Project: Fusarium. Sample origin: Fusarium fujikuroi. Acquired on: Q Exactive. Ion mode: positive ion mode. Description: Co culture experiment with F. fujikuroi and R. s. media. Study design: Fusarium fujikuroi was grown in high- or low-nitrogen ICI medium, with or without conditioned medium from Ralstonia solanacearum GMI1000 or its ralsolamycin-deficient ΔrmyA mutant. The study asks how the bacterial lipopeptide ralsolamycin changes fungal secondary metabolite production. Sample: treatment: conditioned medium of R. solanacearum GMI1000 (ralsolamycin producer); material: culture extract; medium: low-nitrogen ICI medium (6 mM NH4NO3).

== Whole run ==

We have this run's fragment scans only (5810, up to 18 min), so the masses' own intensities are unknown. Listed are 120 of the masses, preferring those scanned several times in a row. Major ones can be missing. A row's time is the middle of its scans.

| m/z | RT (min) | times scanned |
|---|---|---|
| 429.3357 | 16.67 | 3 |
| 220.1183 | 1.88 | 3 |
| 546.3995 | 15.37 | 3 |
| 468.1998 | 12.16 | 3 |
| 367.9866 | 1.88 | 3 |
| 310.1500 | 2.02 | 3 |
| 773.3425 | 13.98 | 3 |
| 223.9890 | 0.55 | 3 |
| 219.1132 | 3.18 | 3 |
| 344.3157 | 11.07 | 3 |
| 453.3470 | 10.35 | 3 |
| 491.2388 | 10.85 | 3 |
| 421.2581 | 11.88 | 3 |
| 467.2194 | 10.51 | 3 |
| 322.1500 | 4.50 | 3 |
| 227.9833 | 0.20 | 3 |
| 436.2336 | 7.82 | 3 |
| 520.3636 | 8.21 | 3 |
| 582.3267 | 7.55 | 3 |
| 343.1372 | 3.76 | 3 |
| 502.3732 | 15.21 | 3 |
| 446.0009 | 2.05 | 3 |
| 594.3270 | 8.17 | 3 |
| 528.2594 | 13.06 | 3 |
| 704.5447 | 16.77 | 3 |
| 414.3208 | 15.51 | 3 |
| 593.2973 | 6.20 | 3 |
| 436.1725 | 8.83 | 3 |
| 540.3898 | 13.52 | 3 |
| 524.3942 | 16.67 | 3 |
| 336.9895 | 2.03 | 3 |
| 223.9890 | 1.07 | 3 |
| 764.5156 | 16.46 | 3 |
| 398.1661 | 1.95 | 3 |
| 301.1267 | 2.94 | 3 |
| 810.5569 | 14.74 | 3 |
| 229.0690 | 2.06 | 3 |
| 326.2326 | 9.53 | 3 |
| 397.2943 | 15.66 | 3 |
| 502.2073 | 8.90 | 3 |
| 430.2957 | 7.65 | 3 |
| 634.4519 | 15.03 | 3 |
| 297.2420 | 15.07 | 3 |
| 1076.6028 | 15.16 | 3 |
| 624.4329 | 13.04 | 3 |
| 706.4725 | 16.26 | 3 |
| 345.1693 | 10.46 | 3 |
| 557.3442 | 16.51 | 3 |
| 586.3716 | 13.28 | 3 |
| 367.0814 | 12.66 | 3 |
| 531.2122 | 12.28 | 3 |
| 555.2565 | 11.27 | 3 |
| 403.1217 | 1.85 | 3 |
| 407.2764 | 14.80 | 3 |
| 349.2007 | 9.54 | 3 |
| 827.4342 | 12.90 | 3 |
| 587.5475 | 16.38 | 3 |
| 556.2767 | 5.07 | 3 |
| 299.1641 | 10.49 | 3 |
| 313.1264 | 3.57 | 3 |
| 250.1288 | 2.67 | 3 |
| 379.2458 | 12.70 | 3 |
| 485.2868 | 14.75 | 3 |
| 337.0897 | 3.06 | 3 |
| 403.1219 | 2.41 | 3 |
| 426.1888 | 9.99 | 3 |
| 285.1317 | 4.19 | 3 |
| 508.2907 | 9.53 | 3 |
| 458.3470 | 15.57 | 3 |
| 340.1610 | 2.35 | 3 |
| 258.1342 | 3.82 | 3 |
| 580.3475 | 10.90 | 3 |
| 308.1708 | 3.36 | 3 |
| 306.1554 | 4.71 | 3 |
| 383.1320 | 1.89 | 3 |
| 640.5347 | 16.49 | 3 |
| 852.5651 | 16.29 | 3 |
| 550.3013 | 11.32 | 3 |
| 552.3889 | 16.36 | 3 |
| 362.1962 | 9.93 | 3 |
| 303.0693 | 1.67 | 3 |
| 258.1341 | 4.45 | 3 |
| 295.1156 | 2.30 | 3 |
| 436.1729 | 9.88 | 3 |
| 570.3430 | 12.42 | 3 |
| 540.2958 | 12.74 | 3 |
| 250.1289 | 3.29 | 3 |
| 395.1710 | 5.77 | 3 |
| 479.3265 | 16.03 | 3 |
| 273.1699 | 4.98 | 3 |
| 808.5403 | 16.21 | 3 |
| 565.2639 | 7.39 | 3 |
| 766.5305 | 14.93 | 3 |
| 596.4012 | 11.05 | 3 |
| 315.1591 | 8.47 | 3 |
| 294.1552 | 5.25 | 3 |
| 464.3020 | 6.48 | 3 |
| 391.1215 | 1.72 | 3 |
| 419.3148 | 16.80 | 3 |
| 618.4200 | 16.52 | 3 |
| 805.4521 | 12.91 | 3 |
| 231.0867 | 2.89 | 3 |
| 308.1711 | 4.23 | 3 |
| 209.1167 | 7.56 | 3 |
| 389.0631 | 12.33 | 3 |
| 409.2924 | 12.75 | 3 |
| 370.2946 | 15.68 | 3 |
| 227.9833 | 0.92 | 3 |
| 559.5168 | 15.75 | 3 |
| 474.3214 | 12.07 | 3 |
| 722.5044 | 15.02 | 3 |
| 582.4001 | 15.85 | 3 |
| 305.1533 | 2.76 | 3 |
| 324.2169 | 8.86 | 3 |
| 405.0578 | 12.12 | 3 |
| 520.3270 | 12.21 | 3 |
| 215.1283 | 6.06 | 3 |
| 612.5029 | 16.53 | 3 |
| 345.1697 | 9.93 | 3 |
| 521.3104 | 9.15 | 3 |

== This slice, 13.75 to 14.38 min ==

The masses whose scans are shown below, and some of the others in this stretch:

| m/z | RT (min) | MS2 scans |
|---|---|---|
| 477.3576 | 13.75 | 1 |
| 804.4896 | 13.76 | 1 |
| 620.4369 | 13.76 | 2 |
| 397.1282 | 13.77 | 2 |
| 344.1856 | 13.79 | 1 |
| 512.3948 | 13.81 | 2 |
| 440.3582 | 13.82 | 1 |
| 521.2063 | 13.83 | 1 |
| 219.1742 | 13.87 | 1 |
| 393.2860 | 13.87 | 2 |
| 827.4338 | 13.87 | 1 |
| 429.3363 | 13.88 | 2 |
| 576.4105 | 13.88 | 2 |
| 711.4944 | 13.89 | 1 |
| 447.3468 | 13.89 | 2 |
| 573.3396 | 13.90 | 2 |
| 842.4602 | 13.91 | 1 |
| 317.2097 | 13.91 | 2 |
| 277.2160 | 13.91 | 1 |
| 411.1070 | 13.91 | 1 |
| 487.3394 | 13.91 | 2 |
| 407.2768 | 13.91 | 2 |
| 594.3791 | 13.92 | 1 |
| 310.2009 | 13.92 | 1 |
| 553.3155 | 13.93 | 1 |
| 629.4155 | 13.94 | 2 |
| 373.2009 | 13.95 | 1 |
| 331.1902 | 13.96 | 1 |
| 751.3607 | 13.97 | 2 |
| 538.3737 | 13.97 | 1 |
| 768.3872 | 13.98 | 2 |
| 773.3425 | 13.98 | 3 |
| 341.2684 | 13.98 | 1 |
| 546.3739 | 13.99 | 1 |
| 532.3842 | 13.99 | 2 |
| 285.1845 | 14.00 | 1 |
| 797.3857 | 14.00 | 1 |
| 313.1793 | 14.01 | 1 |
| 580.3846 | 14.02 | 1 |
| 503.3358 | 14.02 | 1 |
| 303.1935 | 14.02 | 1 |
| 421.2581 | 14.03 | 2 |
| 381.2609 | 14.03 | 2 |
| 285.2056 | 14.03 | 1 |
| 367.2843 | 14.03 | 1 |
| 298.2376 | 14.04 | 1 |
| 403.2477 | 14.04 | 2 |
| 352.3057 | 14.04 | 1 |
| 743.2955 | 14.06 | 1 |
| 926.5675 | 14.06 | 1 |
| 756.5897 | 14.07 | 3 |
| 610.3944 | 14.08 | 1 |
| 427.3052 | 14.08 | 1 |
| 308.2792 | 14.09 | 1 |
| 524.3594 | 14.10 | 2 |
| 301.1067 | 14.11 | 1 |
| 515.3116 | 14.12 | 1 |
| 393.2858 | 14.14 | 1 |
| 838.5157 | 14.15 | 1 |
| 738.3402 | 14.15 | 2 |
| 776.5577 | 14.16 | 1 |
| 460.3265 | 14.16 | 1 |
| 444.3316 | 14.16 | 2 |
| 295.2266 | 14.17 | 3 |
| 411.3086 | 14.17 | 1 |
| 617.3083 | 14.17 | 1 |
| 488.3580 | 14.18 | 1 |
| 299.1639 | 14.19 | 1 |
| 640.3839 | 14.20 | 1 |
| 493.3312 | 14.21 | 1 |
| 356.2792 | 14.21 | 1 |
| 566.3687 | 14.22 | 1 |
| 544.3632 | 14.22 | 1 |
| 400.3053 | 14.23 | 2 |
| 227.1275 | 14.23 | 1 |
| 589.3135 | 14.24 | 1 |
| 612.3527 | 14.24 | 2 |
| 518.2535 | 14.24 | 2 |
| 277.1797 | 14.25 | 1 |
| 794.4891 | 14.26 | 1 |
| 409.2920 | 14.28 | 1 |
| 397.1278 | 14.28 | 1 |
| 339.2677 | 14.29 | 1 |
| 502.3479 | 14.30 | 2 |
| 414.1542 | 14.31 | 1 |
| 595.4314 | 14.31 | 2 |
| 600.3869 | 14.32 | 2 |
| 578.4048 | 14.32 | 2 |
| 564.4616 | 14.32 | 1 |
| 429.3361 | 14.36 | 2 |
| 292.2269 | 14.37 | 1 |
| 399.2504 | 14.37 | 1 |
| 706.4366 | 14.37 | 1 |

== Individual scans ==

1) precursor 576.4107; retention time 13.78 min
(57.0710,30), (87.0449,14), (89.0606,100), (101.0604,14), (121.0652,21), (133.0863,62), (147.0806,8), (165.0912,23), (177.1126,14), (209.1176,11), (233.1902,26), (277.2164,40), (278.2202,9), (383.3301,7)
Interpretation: Composition C30H58NO9+; not identified further. Class: Benzene and substituted derivatives.
Fragment ions:
- 57.0710 C4H9+
- 87.0449 C4H7O2+
- 89.0606 C4H9O2+
- 101.0604 C5H9O2+
- 133.0863 C6H13O3+
- 147.0806 C10H11O+
- 165.0912 C10H13O2+
- 177.1126 C8H17O4+
- 209.1176 C12H17O3+
- 233.1902 C16H25O+
- 277.2164 C18H29O2+
- 383.3301 C27H43O+

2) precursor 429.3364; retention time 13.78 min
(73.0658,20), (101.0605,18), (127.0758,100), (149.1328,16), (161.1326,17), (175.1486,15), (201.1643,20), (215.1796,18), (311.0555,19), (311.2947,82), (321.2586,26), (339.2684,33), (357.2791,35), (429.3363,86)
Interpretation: Composition C28H45O3+; not identified further. Class: Steroids and steroid derivatives.
Fragment ions:
- 73.0658 C4H9O+
- 101.0605 C5H9O2+
- 127.0758 C7H11O2+
- 149.1328 C11H17+
- 161.1326 C12H17+
- 175.1486 C13H19+
- 201.1643 C15H21+
- 215.1796 C16H23+
- 311.2947 C20H39O2+
- 339.2684 C24H35O+ (C4H10O2 lost)
- 357.2791 C24H37O2+ (C4H8O lost)
- 429.3363 C28H45O3+ (precursor)

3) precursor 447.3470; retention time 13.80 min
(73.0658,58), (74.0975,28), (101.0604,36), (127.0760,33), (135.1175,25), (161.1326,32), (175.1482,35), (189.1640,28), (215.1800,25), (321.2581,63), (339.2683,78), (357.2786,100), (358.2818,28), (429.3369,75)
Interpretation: Composition C28H47O4+; not identified further. Class: Steroids and steroid derivatives.
Fragment ions:
- 73.0658 C4H9O+
- 101.0604 C5H9O2+
- 127.0760 C7H11O2+
- 135.1175 C10H15+
- 161.1326 C12H17+
- 175.1482 C13H19+
- 189.1640 C14H21+
- 215.1800 C16H23+
- 357.2786 C24H37O2+ (C4H10O2 lost)
- 429.3369 C28H45O3+ (H2O lost)

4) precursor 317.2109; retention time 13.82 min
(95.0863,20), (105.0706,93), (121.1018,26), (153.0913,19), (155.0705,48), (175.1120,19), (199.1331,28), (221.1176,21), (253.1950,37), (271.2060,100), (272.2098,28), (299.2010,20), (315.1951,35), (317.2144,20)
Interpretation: Composition C20H29O3+; not identified further.
Fragment ions:
- 95.0863 C7H11+
- 105.0706 C8H9+
- 121.1018 C9H13+
- 153.0913 C9H13O2+
- 155.0705 C8H11O3+
- 175.1120 C12H15O+
- 199.1331 C11H19O3+
- 221.1176 C13H17O3+ (C7H12 lost)
- 253.1950 C19H25+ (CH2O2 + H2O lost)
- 271.2060 C19H27O+ (CH2O2 lost)
- 299.2010 C20H27O2+ (H2O lost)
- 317.2144 C20H29O3+ (precursor)

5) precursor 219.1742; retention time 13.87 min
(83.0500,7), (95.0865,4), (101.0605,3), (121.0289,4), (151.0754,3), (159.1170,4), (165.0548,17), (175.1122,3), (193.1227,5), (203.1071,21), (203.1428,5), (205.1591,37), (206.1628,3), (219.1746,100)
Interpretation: Composition C15H23O+; not identified further.
Fragment ions:
- 83.0500 C5H7O+
- 95.0865 C7H11+
- 159.1170 C12H15+ (C3H8O lost)
- 175.1122 C12H15O+ (C3H8 lost)
- 203.1428 C14H19O+ (CH4 lost)
- 205.1591 C14H21O+ (CH2 lost)
- 219.1746 C15H23O+ (precursor)
Candidates for C15H24O2 [M+H-H2O]+, with the chance of each:
- 2,6-di-tert-butyl-4-methoxyphenol, COc1cc(C(C)(C)C)c(O)c(C(C)(C)C)c1: 0.12
- 3,5-Di-tert-butyl-4-hydroxybenzyl alcohol, CC(C)(C)c1cc(CO)cc(C(C)(C)C)c1O: 0.10
- not listed: 0.78

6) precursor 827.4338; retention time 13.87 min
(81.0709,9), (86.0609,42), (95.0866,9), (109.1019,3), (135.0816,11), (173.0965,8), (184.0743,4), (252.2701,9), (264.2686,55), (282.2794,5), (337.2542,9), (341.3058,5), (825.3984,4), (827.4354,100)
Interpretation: Small ions: 109.1019 C8H13+, 95.0866 C7H11+, 86.0609 C4H8NO+, 81.0709 C6H9+.

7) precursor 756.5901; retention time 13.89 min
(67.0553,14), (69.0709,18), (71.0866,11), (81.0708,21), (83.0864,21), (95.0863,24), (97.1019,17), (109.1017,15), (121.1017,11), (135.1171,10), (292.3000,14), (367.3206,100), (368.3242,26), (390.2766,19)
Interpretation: C43H83NO7P+; most likely C43H82NO7P as [M+H]+. No structure assigned. Class: Glycerophospholipids.
Fragment ions:
- 67.0553 C5H7+
- 69.0709 C5H9+
- 71.0866 C5H11+
- 81.0708 C6H9+
- 83.0864 C6H11+
- 95.0863 C7H11+
- 97.1019 C7H13+
- 109.1017 C8H13+
- 121.1017 C9H13+
- 135.1171 C10H15+
- 292.3000 C20H38N+
- 367.3206 C23H43O3+
- 390.2766 C20H41NO4P+

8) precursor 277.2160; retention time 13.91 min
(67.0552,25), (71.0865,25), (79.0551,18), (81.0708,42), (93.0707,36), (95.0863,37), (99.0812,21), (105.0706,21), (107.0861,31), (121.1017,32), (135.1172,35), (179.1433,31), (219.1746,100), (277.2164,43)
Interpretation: Composition C18H29O2+; not identified further. May be an in-source fragment.
Fragment ions:
- 67.0552 C5H7+
- 71.0865 C5H11+
- 79.0551 C6H7+
- 81.0708 C6H9+
- 93.0707 C7H9+
- 95.0863 C7H11+
- 99.0812 C6H11O+
- 105.0706 C8H9+
- 107.0861 C8H11+
- 121.1017 C9H13+
- 135.1172 C10H15+
- 179.1433 C12H19O+ (C6H10O lost)
- 219.1746 C15H23O+ (C3H6O lost)
- 277.2164 C18H29O2+ (precursor)

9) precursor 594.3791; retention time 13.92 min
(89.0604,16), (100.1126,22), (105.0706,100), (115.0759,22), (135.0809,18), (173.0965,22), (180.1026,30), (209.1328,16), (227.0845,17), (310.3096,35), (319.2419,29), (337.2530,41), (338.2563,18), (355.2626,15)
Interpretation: Small ions: 115.0759 C6H11O2+, 105.0706 C8H9+, 100.1126 C6H14N+, 89.0604 C4H9O2+. Commonly read as 89.0604 (polyethylene glycol unit), though other structures fit.

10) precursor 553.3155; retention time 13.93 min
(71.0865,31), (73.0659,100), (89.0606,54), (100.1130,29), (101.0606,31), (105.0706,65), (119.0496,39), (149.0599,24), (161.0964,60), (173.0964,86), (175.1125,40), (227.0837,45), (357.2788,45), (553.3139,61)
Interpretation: Small ions: 105.0706 C8H9+, 101.0606 C5H9O2+, 100.1130 C6H14N+, 89.0606 C4H9O2+, 73.0659 C4H9O+, 71.0865 C5H11+. Commonly read as 89.0606 (polyethylene glycol unit), though other structures fit.

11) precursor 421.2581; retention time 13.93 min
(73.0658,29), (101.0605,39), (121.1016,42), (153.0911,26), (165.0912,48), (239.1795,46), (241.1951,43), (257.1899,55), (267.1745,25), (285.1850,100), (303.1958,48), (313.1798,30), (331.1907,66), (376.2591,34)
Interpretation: Composition C24H37O6+; not identified further.
Fragment ions:
- 73.0658 C4H9O+
- 101.0605 C5H9O2+
- 121.1016 C9H13+
- 153.0911 C9H13O2+
- 165.0912 C10H13O2+
- 239.1795 C18H23+
- 241.1951 C18H25+
- 257.1899 C18H25O+
- 285.1850 C19H25O2+
- 303.1958 C19H27O3+
- 331.1907 C20H27O4+ (C4H10O2 lost)

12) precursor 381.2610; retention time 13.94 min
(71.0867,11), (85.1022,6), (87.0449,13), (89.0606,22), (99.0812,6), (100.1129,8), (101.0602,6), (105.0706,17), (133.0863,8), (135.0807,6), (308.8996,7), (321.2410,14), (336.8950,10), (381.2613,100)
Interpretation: C20H38NaO5+; most likely C20H38O5 as [M+Na]+. No structure assigned.
Fragment ions:
- 71.0867 C5H11+
- 85.1022 C6H13+
- 87.0449 C4H7O2+
- 99.0812 C6H11O+
- 101.0602 C5H9O2+
- 105.0706 C8H9+
- 321.2410 C18H34NaO3+ (C2H4O2 lost)
- 381.2613 C20H38NaO5+ (precursor)

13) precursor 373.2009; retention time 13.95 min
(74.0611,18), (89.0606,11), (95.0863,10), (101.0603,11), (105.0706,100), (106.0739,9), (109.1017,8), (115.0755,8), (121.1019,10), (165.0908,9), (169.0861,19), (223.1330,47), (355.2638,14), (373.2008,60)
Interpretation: C22H29O5+; most likely C22H28O5 as [M+H]+. No structure assigned.
Fragment ions:
- 95.0863 C7H11+
- 101.0603 C5H9O2+
- 105.0706 C8H9+
- 109.1017 C8H13+
- 115.0755 C6H11O2+
- 121.1019 C9H13+
- 165.0908 C10H13O2+
- 169.0861 C9H13O3+
- 223.1330 C13H19O3+
- 373.2008 C22H29O5+ (precursor)

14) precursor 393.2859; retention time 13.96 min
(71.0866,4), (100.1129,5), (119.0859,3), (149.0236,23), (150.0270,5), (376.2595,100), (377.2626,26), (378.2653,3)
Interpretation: Tentative composition C21H37N4O3+.
Fragment ions:
- 71.0866 C5H11+
- 100.1129 C6H14N+
- 149.0236 C8H5O3+
- 376.2595 C21H34N3O3+ (NH3 lost)
Candidates for C21H33N3O3 [M+NH4]+, with the chance of each:
- CC(C)(C)C(=O)Nc1cc(NC(=O)C(C)(C)C)cc(NC(=O)C(C)(C)C)c1: 0.25
- not listed: 0.75

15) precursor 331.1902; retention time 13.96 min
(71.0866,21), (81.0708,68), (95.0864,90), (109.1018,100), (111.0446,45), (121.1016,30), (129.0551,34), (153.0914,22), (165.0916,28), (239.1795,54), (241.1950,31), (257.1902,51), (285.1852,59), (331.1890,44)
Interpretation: Composition C20H27O4+; not identified further. Another ion of the same compound would help confirm this.
Fragment ions:
- 71.0866 C5H11+
- 81.0708 C6H9+
- 95.0864 C7H11+
- 109.1018 C8H13+
- 111.0446 C6H7O2+
- 121.1016 C9H13+
- 129.0551 C6H9O3+
- 153.0914 C9H13O2+
- 165.0916 C10H13O2+
- 239.1795 C18H23+ (C2H4O4 lost)
- 241.1950 C18H25+ (C2H2O4 lost)
- 257.1902 C18H25O+ (C2H2O3 lost)
- 285.1852 C19H25O2+ (CH2O2 lost)
- 331.1890 C20H27O4+ (precursor)

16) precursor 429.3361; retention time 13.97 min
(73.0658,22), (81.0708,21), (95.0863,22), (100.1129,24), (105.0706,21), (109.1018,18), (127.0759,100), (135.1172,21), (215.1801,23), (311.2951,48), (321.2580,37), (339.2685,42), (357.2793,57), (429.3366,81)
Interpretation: Composition C28H45O3+; not identified further. Class: Steroids and steroid derivatives.
Fragment ions:
- 73.0658 C4H9O+
- 81.0708 C6H9+
- 95.0863 C7H11+
- 105.0706 C8H9+
- 109.1018 C8H13+
- 127.0759 C7H11O2+
- 135.1172 C10H15+
- 215.1801 C16H23+
- 311.2951 C20H39O2+
- 339.2685 C24H35O+ (C4H10O2 lost)
- 357.2793 C24H37O2+ (C4H8O lost)
- 429.3366 C28H45O3+ (precursor)

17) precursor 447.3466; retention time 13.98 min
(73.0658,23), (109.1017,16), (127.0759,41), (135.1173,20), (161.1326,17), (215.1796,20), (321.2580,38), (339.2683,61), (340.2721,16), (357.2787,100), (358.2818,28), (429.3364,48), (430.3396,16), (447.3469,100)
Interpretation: Composition C28H47O4+; not identified further. Class: Steroids and steroid derivatives.
Fragment ions:
- 73.0658 C4H9O+
- 109.1017 C8H13+
- 127.0759 C7H11O2+
- 135.1173 C10H15+
- 161.1326 C12H17+
- 215.1796 C16H23+
- 357.2787 C24H37O2+ (C4H10O2 lost)
- 429.3364 C28H45O3+ (H2O lost)
- 447.3469 C28H47O4+ (precursor)

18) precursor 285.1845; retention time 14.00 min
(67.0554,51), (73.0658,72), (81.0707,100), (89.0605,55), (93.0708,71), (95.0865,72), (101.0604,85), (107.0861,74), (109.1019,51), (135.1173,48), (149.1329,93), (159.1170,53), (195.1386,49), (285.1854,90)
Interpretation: Small ions: 159.1170 C12H15+, 149.1329 C11H17+, 135.1173 C10H15+, 109.1019 C8H13+, 107.0861 C8H11+, 101.0604 C5H9O2+, 95.0865 C7H11+, 93.0708 C7H9+, 89.0605 C4H9O2+, 81.0707 C6H9+, 73.0658 C4H9O+. Commonly read as 89.0605 (polyethylene glycol unit), though other structures fit.

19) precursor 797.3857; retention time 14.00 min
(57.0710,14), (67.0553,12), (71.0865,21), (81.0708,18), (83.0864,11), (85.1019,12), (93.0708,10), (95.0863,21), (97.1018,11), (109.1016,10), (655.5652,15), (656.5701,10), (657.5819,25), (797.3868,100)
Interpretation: Small ions: 109.1016 C8H13+, 97.1018 C7H13+, 95.0863 C7H11+, 93.0708 C7H9+, 85.1019 C6H13+, 83.0864 C6H11+, 81.0708 C6H9+, 71.0865 C5H11+, 67.0553 C5H7+.

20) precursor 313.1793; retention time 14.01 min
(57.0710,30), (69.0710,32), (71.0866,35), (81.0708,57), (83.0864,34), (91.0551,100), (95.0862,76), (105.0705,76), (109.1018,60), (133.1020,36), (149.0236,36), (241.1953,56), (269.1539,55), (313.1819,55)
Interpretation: Composition C20H25O3+; not identified further.
Fragment ions:
- 57.0710 C4H9+
- 69.0710 C5H9+
- 71.0866 C5H11+
- 81.0708 C6H9+
- 83.0864 C6H11+
- 91.0551 C7H7+
- 95.0862 C7H11+
- 105.0705 C8H9+
- 109.1018 C8H13+
- 133.1020 C10H13+
- 149.0236 C8H5O3+
- 241.1953 C18H25+ (C2O3 lost)
- 269.1539 C18H21O2+ (C2H4O lost)
- 313.1819 C20H25O3+ (precursor)

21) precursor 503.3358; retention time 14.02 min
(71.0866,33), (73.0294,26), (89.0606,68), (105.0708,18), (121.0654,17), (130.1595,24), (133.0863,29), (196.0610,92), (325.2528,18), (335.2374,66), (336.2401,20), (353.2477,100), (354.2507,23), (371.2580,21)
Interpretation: Tentative composition C30H47O6+.
Fragment ions:
- 71.0866 C5H11+
- 73.0294 C3H5O2+
- 105.0708 C8H9+
- 325.2528 C23H33O+
- 353.2477 C24H33O2+
- 371.2580 C24H35O3+

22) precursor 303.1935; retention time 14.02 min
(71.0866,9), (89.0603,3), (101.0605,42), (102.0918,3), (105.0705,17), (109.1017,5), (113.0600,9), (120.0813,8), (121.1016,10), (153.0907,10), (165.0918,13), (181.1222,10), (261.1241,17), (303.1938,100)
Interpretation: Small ions: 121.1016 C9H13+, 109.1017 C8H13+, 105.0705 C8H9+, 102.0918 C5H12NO+, 101.0605 C5H9O2+, 89.0603 C4H9O2+, 71.0866 C5H11+.

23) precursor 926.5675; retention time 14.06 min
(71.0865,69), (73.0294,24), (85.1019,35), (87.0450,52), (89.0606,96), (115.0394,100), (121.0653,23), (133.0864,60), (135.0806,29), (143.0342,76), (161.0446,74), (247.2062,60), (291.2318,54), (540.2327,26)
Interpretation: Small ions: 133.0864 C6H13O3+, 115.0394 C5H7O3+, 89.0606 C4H9O2+, 87.0450 C4H7O2+, 85.1019 C6H13+, 73.0294 C3H5O2+, 71.0865 C5H11+. Commonly read as 133.0864 (polyethylene glycol unit), 89.0606 (polyethylene glycol unit), though other structures fit.

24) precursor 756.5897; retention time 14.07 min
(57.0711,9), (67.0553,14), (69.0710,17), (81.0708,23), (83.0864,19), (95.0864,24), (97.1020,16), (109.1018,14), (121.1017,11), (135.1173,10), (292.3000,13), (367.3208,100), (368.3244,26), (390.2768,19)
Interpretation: C43H83NO7P+; most likely C43H82NO7P as [M+H]+. No structure assigned. Class: Glycerophospholipids.
Fragment ions:
- 57.0711 C4H9+
- 67.0553 C5H7+
- 69.0710 C5H9+
- 81.0708 C6H9+
- 83.0864 C6H11+
- 95.0864 C7H11+
- 97.1020 C7H13+
- 109.1018 C8H13+
- 121.1017 C9H13+
- 135.1173 C10H15+
- 292.3000 C20H38N+
- 367.3208 C23H43O3+
- 390.2768 C20H41NO4P+

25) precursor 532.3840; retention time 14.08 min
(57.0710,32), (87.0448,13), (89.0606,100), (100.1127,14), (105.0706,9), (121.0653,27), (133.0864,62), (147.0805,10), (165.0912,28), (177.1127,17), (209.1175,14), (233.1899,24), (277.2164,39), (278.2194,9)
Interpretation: [M+NH4]+ of C28H50O8, probably CC(C)(C)CC(C)(C)c1ccc(OCCOCCOCCOCCOCCOCCOCCO)cc1. Class: Benzene and substituted derivatives.
Fragment ions:
- 57.0710 C4H9+ from *C(C)(C)C
- 87.0448 C4H7O2+
- 105.0706 C8H9+
- 147.0805 C10H11O+
- 165.0912 C10H13O2+
- 209.1175 C12H17O3+
- 233.1899 C16H25O+ from *CCOc1ccc(C(C)(C)CC(C)(C)C)cc1
- 277.2164 C18H29O2+ from *CCOCCOc1ccc(C(C)(C)CC(C)(C)C)cc1
Candidates for C28H50O8 [M+NH4]+, with the chance of each:
- CC(C)(C)CC(C)(C)c1ccc(OCCOCCOCCOCCOCCOCCOCCO)cc1: 0.76
- not listed: 0.24

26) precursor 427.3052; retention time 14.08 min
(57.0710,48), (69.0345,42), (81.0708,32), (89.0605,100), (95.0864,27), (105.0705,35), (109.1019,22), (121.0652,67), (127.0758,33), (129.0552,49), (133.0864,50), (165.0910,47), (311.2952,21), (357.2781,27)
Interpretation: Small ions: 133.0864 C6H13O3+, 129.0552 C6H9O3+, 127.0758 C7H11O2+, 109.1019 C8H13+, 105.0705 C8H9+, 95.0864 C7H11+, 89.0605 C4H9O2+, 81.0708 C6H9+, 69.0345 C4H5O+. Commonly read as 133.0864 (polyethylene glycol unit), 89.0605 (polyethylene glycol unit), though other structures fit.

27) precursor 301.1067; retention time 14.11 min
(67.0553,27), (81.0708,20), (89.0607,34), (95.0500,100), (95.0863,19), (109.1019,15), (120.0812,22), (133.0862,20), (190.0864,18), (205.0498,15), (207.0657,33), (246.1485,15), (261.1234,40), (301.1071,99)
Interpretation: Small ions: 120.0812 C8H10N+, 109.1019 C8H13+, 95.0863 C7H11+, 95.0500 C6H7O+, 89.0607 C4H9O2+, 81.0708 C6H9+, 67.0553 C5H7+. Commonly read as 120.0812 (phenylalanine immonium), 89.0607 (polyethylene glycol unit), though other structures fit.

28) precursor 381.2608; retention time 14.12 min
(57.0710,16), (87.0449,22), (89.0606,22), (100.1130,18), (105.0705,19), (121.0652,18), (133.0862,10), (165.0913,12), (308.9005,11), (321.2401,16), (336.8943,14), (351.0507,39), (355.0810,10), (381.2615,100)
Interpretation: C20H38NaO5+; most likely C20H38O5 as [M+Na]+. No structure assigned.
Fragment ions:
- 57.0710 C4H9+
- 87.0449 C4H7O2+
- 105.0705 C8H9+
- 165.0913 C10H13O2+
- 321.2401 C18H34NaO3+ (C2H4O2 lost)
- 381.2615 C20H38NaO5+ (precursor)

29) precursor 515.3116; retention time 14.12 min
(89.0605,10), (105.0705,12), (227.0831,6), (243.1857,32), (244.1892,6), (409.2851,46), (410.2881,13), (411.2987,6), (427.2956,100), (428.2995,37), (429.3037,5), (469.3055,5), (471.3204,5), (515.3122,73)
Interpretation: [M+H]+ of C29H42N2O6; a weak lead is Cc1nc2cc(C3CC4OC4(C)CCCC(C)C(O)C(C)C(=O)C(C)(C)C(O)CC(=O)O3)ccc2n1C or something close to it.
Fragment ions:
- 105.0705 C8H9+
- 227.0831 C13H11N2O2+
- 243.1857 C16H23N2+
- 409.2851 C26H37N2O2+
- 427.2956 C26H39N2O3+ (C3H4O3 lost)
- 469.3055 C28H41N2O4+ (CH2O2 lost)
- 515.3122 C29H43N2O6+ (precursor)
Candidates for C29H42N2O6 [M+H]+, with the chance of each:
- Cc1nc2cc(C3CC4OC4(C)CCCC(C)C(O)C(C)C(=O)C(C)(C)C(O)CC(=O)O3)ccc2n1C: 0.26
- not listed: 0.74

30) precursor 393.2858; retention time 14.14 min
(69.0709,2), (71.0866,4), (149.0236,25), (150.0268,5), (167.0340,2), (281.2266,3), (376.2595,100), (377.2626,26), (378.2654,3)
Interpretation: Tentative composition C21H37N4O3+.
Fragment ions:
- 149.0236 C8H5O3+
- 376.2595 C21H34N3O3+ (NH3 lost)
Candidates for C21H33N3O3 [M+NH4]+, with the chance of each:
- CC(C)(C)C(=O)Nc1cc(NC(=O)C(C)(C)C)cc(NC(=O)C(C)(C)C)c1: 0.25
- not listed: 0.75

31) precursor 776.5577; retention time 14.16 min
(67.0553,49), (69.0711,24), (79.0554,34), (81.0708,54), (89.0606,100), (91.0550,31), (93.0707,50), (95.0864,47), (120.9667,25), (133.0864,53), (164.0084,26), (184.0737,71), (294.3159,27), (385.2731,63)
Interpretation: Composition C45H79NO7P+; not identified further. Class: Glycerophospholipids. A better scan would help confirm this.
Fragment ions:
- 67.0553 C5H7+
- 79.0554 C6H7+
- 81.0708 C6H9+
- 91.0550 C7H7+
- 93.0707 C7H9+
- 95.0864 C7H11+
- 184.0737 C5H15NO4P+
- 294.3159 C20H40N+

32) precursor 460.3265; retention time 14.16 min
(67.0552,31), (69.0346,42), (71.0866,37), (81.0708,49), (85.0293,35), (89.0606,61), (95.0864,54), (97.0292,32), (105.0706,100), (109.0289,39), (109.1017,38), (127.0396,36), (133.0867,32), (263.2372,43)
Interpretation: Tentatively the lipid FA 18:2 ester of glucose (C24H42O7, [M+NH4]+).
Fragment ions:
- 67.0552 C5H7+
- 69.0346 C4H5O+
- 71.0866 C5H11+
- 81.0708 C6H9+
- 85.0293 C4H5O2+
- 95.0864 C7H11+
- 97.0292 C5H5O2+
- 105.0706 C8H9+
- 109.0289 C6H5O2+
- 109.1017 C8H13+
- 127.0396 C6H7O3+
- 263.2372 C18H31O+

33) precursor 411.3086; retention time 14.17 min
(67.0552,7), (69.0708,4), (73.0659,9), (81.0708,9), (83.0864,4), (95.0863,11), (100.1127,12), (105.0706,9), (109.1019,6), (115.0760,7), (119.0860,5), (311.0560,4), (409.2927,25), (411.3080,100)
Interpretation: Small ions: 119.0860 C9H11+, 115.0760 C6H11O2+, 109.1019 C8H13+, 105.0706 C8H9+, 100.1127 C6H14N+, 95.0863 C7H11+, 83.0864 C6H11+, 81.0708 C6H9+, 73.0659 C4H9O+, 69.0708 C5H9+, 67.0552 C5H7+.

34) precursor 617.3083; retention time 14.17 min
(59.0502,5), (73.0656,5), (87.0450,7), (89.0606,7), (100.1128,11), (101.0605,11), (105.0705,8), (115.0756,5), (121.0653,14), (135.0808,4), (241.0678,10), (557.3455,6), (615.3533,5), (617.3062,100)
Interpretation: Small ions: 105.0705 C8H9+, 101.0605 C5H9O2+, 100.1128 C6H14N+, 89.0606 C4H9O2+, 87.0450 C4H7O2+, 73.0656 C4H9O+, 59.0502 C3H7O+. Commonly read as 89.0606 (polyethylene glycol unit), though other structures fit.

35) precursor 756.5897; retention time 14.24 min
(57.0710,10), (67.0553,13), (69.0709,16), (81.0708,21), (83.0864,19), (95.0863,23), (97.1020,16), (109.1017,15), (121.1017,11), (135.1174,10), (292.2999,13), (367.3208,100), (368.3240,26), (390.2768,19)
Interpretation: C43H83NO7P+; most likely C43H82NO7P as [M+H]+. No structure assigned. Class: Glycerophospholipids.
Fragment ions:
- 57.0710 C4H9+
- 67.0553 C5H7+
- 69.0709 C5H9+
- 81.0708 C6H9+
- 83.0864 C6H11+
- 95.0863 C7H11+
- 97.1020 C7H13+
- 109.1017 C8H13+
- 121.1017 C9H13+
- 135.1174 C10H15+
- 292.2999 C20H38N+
- 367.3208 C23H43O3+
- 390.2768 C20H41NO4P+

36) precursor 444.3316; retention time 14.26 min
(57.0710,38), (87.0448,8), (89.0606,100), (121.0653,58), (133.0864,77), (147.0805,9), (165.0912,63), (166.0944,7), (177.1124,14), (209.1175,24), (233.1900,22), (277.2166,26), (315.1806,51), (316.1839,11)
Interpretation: [M+NH4]+ of C24H42O6, probably CC(C)(C)CC(C)(C)c1ccc(OCCOCCOCCOCCOCCO)cc1. Class: Benzene and substituted derivatives.
Fragment ions:
- 57.0710 C4H9+ from *C(C)(C)C
- 87.0448 C4H7O2+
- 147.0805 C10H11O+
- 165.0912 C10H13O2+
- 209.1175 C12H17O3+
- 233.1900 C16H25O+ from *CCOc1ccc(C(C)(C)CC(C)(C)C)cc1
- 315.1806 C16H27O6+ from *c1ccc(OCCOCCOCCOCCOCCO)cc1
Candidates for C24H42O6 [M+NH4]+, with the chance of each:
- CC(C)(C)CC(C)(C)c1ccc(OCCOCCOCCOCCOCCO)cc1: 0.75
- not listed: 0.25

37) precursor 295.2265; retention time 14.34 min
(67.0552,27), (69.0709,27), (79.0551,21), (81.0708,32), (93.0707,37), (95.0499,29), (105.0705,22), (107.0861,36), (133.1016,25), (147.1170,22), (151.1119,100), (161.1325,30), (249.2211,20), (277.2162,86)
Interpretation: Tentatively the lipid FA 18:3;O (C18H30O3, [M+H]+).
Fragment ions:
- 67.0552 C5H7+
- 69.0709 C5H9+
- 79.0551 C6H7+
- 81.0708 C6H9+
- 93.0707 C7H9+
- 95.0499 C6H7O+
- 105.0705 C8H9+
- 107.0861 C8H11+
- 133.1016 C10H13+
- 147.1170 C11H15+
- 151.1119 C10H15O+
- 161.1325 C12H17+
- 249.2211 C17H29O+ (CH2O2 lost)
- 277.2162 C18H29O2+ (H2O lost)

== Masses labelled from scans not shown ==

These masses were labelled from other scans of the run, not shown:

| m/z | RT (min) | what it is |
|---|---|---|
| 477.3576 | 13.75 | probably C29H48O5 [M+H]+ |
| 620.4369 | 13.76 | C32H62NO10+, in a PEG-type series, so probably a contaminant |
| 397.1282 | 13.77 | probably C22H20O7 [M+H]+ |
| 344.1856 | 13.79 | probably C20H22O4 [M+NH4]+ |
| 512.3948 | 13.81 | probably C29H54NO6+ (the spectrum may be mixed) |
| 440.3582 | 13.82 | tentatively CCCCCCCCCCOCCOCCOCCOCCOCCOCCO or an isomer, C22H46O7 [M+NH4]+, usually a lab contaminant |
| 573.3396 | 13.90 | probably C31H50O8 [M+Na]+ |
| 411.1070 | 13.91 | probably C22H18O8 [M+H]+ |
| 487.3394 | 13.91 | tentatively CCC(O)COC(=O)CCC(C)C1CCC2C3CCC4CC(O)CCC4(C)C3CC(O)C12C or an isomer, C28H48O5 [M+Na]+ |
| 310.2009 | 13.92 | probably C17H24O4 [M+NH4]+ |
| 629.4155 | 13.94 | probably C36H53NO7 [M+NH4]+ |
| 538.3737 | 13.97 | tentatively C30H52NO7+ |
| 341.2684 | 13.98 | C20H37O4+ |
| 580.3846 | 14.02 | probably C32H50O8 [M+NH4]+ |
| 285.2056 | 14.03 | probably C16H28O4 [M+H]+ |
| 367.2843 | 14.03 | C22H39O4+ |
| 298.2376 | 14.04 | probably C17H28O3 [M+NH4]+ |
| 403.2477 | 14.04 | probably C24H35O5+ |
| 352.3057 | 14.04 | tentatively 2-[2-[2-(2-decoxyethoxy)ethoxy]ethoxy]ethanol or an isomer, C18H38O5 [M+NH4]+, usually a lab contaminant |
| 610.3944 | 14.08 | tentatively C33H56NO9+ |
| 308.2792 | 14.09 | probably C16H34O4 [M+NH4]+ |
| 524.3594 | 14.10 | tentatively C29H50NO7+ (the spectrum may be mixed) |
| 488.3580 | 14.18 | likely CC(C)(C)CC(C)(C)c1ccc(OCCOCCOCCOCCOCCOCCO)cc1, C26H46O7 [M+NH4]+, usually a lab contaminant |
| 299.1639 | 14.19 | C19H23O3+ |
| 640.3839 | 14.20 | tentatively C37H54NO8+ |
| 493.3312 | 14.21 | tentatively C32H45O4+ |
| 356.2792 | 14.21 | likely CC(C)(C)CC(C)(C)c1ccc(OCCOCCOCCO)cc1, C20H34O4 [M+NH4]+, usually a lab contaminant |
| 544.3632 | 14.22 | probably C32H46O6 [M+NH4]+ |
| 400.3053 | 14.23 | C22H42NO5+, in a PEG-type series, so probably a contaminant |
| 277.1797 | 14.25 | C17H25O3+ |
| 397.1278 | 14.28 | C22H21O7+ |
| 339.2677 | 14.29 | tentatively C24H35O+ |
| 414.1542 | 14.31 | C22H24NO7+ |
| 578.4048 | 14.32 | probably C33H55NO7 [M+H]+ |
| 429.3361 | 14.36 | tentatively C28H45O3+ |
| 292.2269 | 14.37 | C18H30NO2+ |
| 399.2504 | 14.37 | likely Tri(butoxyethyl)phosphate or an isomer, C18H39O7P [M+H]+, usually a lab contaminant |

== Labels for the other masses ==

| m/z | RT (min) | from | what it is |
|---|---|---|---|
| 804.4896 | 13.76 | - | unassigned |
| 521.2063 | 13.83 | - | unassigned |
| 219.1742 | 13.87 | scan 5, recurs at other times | C15H23O+ (perhaps background, or a peak's tail) |
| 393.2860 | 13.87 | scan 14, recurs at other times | tentatively C21H37N4O3+ (perhaps background, or a peak's tail) |
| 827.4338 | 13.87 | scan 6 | unassigned |
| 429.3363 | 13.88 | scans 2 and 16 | C28H45O3+ |
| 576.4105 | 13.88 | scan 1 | C30H58NO9+, in a PEG-type series, so probably a contaminant |
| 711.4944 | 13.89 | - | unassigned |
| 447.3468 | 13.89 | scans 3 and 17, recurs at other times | C28H47O4+ (perhaps background, or a peak's tail) |
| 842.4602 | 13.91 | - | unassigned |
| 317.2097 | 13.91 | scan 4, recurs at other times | C20H29O3+ (perhaps background, or a peak's tail) |
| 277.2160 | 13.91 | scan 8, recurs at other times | C18H29O2+ (perhaps background, or a peak's tail) |
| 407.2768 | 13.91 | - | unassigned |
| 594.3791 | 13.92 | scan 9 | unassigned |
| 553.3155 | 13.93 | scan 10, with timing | probably [M+K]+ of the molecule that gives 532.3842 (C28H50O8), usually a lab contaminant |
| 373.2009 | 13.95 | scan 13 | probably C22H28O5 [M+H]+ |
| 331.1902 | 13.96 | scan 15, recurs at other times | probably C20H27O4+ (perhaps background, or a peak's tail) |
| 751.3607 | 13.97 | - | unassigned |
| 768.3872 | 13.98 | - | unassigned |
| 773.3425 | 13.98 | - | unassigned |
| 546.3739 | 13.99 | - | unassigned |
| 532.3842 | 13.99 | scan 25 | likely CC(C)(C)CC(C)(C)c1ccc(OCCOCCOCCOCCOCCOCCOCCO)cc1, C28H50O8 [M+NH4]+, usually a lab contaminant |
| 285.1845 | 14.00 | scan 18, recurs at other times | unassigned (perhaps background, or a peak's tail) |
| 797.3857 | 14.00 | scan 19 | unassigned |
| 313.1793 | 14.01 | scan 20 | C20H25O3+ |
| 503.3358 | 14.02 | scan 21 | tentatively C30H47O6+ |
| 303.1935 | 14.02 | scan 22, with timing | probably [M+Na]+ of the molecule that gives 298.2376 (C17H28O3) |
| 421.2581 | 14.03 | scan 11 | C24H37O6+ |
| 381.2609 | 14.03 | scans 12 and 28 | probably C20H38O5 [M+Na]+ |
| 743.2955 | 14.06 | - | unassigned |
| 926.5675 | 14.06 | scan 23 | unassigned |
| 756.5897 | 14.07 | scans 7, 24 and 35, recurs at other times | probably C43H82NO7P [M+H]+ (perhaps background, or a peak's tail) |
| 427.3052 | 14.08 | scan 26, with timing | probably [M+H]+ of the molecule that gives 444.3316 (likely CC(C)(C)CC(C)(C)c1ccc(OCCOCCOCCOCCOCCO)cc1), usually a lab contaminant |
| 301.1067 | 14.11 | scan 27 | unassigned |
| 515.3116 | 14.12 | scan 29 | tentatively Cc1nc2cc(C3CC4OC4(C)CCCC(C)C(O)C(C)C(=O)C(C)(C)C(O)CC(=O)O3)ccc2n1C or an isomer, C29H42N2O6 [M+H]+ |
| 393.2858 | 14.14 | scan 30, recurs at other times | tentatively C21H37N4O3+ (perhaps background, or a peak's tail) |
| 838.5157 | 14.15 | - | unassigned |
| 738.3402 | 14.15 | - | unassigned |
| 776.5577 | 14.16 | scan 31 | probably C45H79NO7P+ |
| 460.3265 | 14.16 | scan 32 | tentatively FA 18:2 ester of glucose, C24H42O7 [M+NH4]+ |
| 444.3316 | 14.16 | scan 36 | likely CC(C)(C)CC(C)(C)c1ccc(OCCOCCOCCOCCOCCO)cc1, C24H42O6 [M+NH4]+, usually a lab contaminant |
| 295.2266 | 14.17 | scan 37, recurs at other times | tentatively FA 18:3;O, C18H30O3 [M+H]+ (perhaps background, or a peak's tail) |
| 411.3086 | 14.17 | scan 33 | unassigned |
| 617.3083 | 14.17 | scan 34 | unassigned |
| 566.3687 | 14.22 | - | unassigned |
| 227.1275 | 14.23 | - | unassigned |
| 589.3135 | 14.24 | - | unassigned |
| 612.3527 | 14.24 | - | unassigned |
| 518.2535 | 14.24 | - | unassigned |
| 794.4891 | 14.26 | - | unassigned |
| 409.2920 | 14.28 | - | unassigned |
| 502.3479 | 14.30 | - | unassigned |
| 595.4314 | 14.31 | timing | probably [M+NH4]+ of the molecule that gives 578.4048 (C33H55NO7) |
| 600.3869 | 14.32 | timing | probably [M+Na]+ of the molecule that gives 578.4048 (C33H55NO7) |
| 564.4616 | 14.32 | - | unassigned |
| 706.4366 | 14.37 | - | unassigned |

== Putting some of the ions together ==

- At 13.99 min, 2 masses probably come from one molecule, likely CC(C)(C)CC(C)(C)c1ccc(OCCOCCOCCOCCOCCOCCOCCO)cc1 (C28H50O8), usually a lab contaminant: 532.3842 [M+NH4]+ and 553.3155 [M+K]+.
- At 14.04 min, 2 masses probably come from one molecule, C17H28O3: 298.2376 [M+NH4]+ and 303.1935 [M+Na]+.
- At 14.16 min, 2 masses probably come from one molecule, likely CC(C)(C)CC(C)(C)c1ccc(OCCOCCOCCOCCOCCO)cc1 (C24H42O6), usually a lab contaminant: 444.3316 [M+NH4]+ and 427.3052 [M+H]+.
- At 14.32 min, 3 masses probably come from one molecule, C33H55NO7: 578.4048 [M+H]+, 600.3869 [M+Na]+ and 595.4314 [M+NH4]+.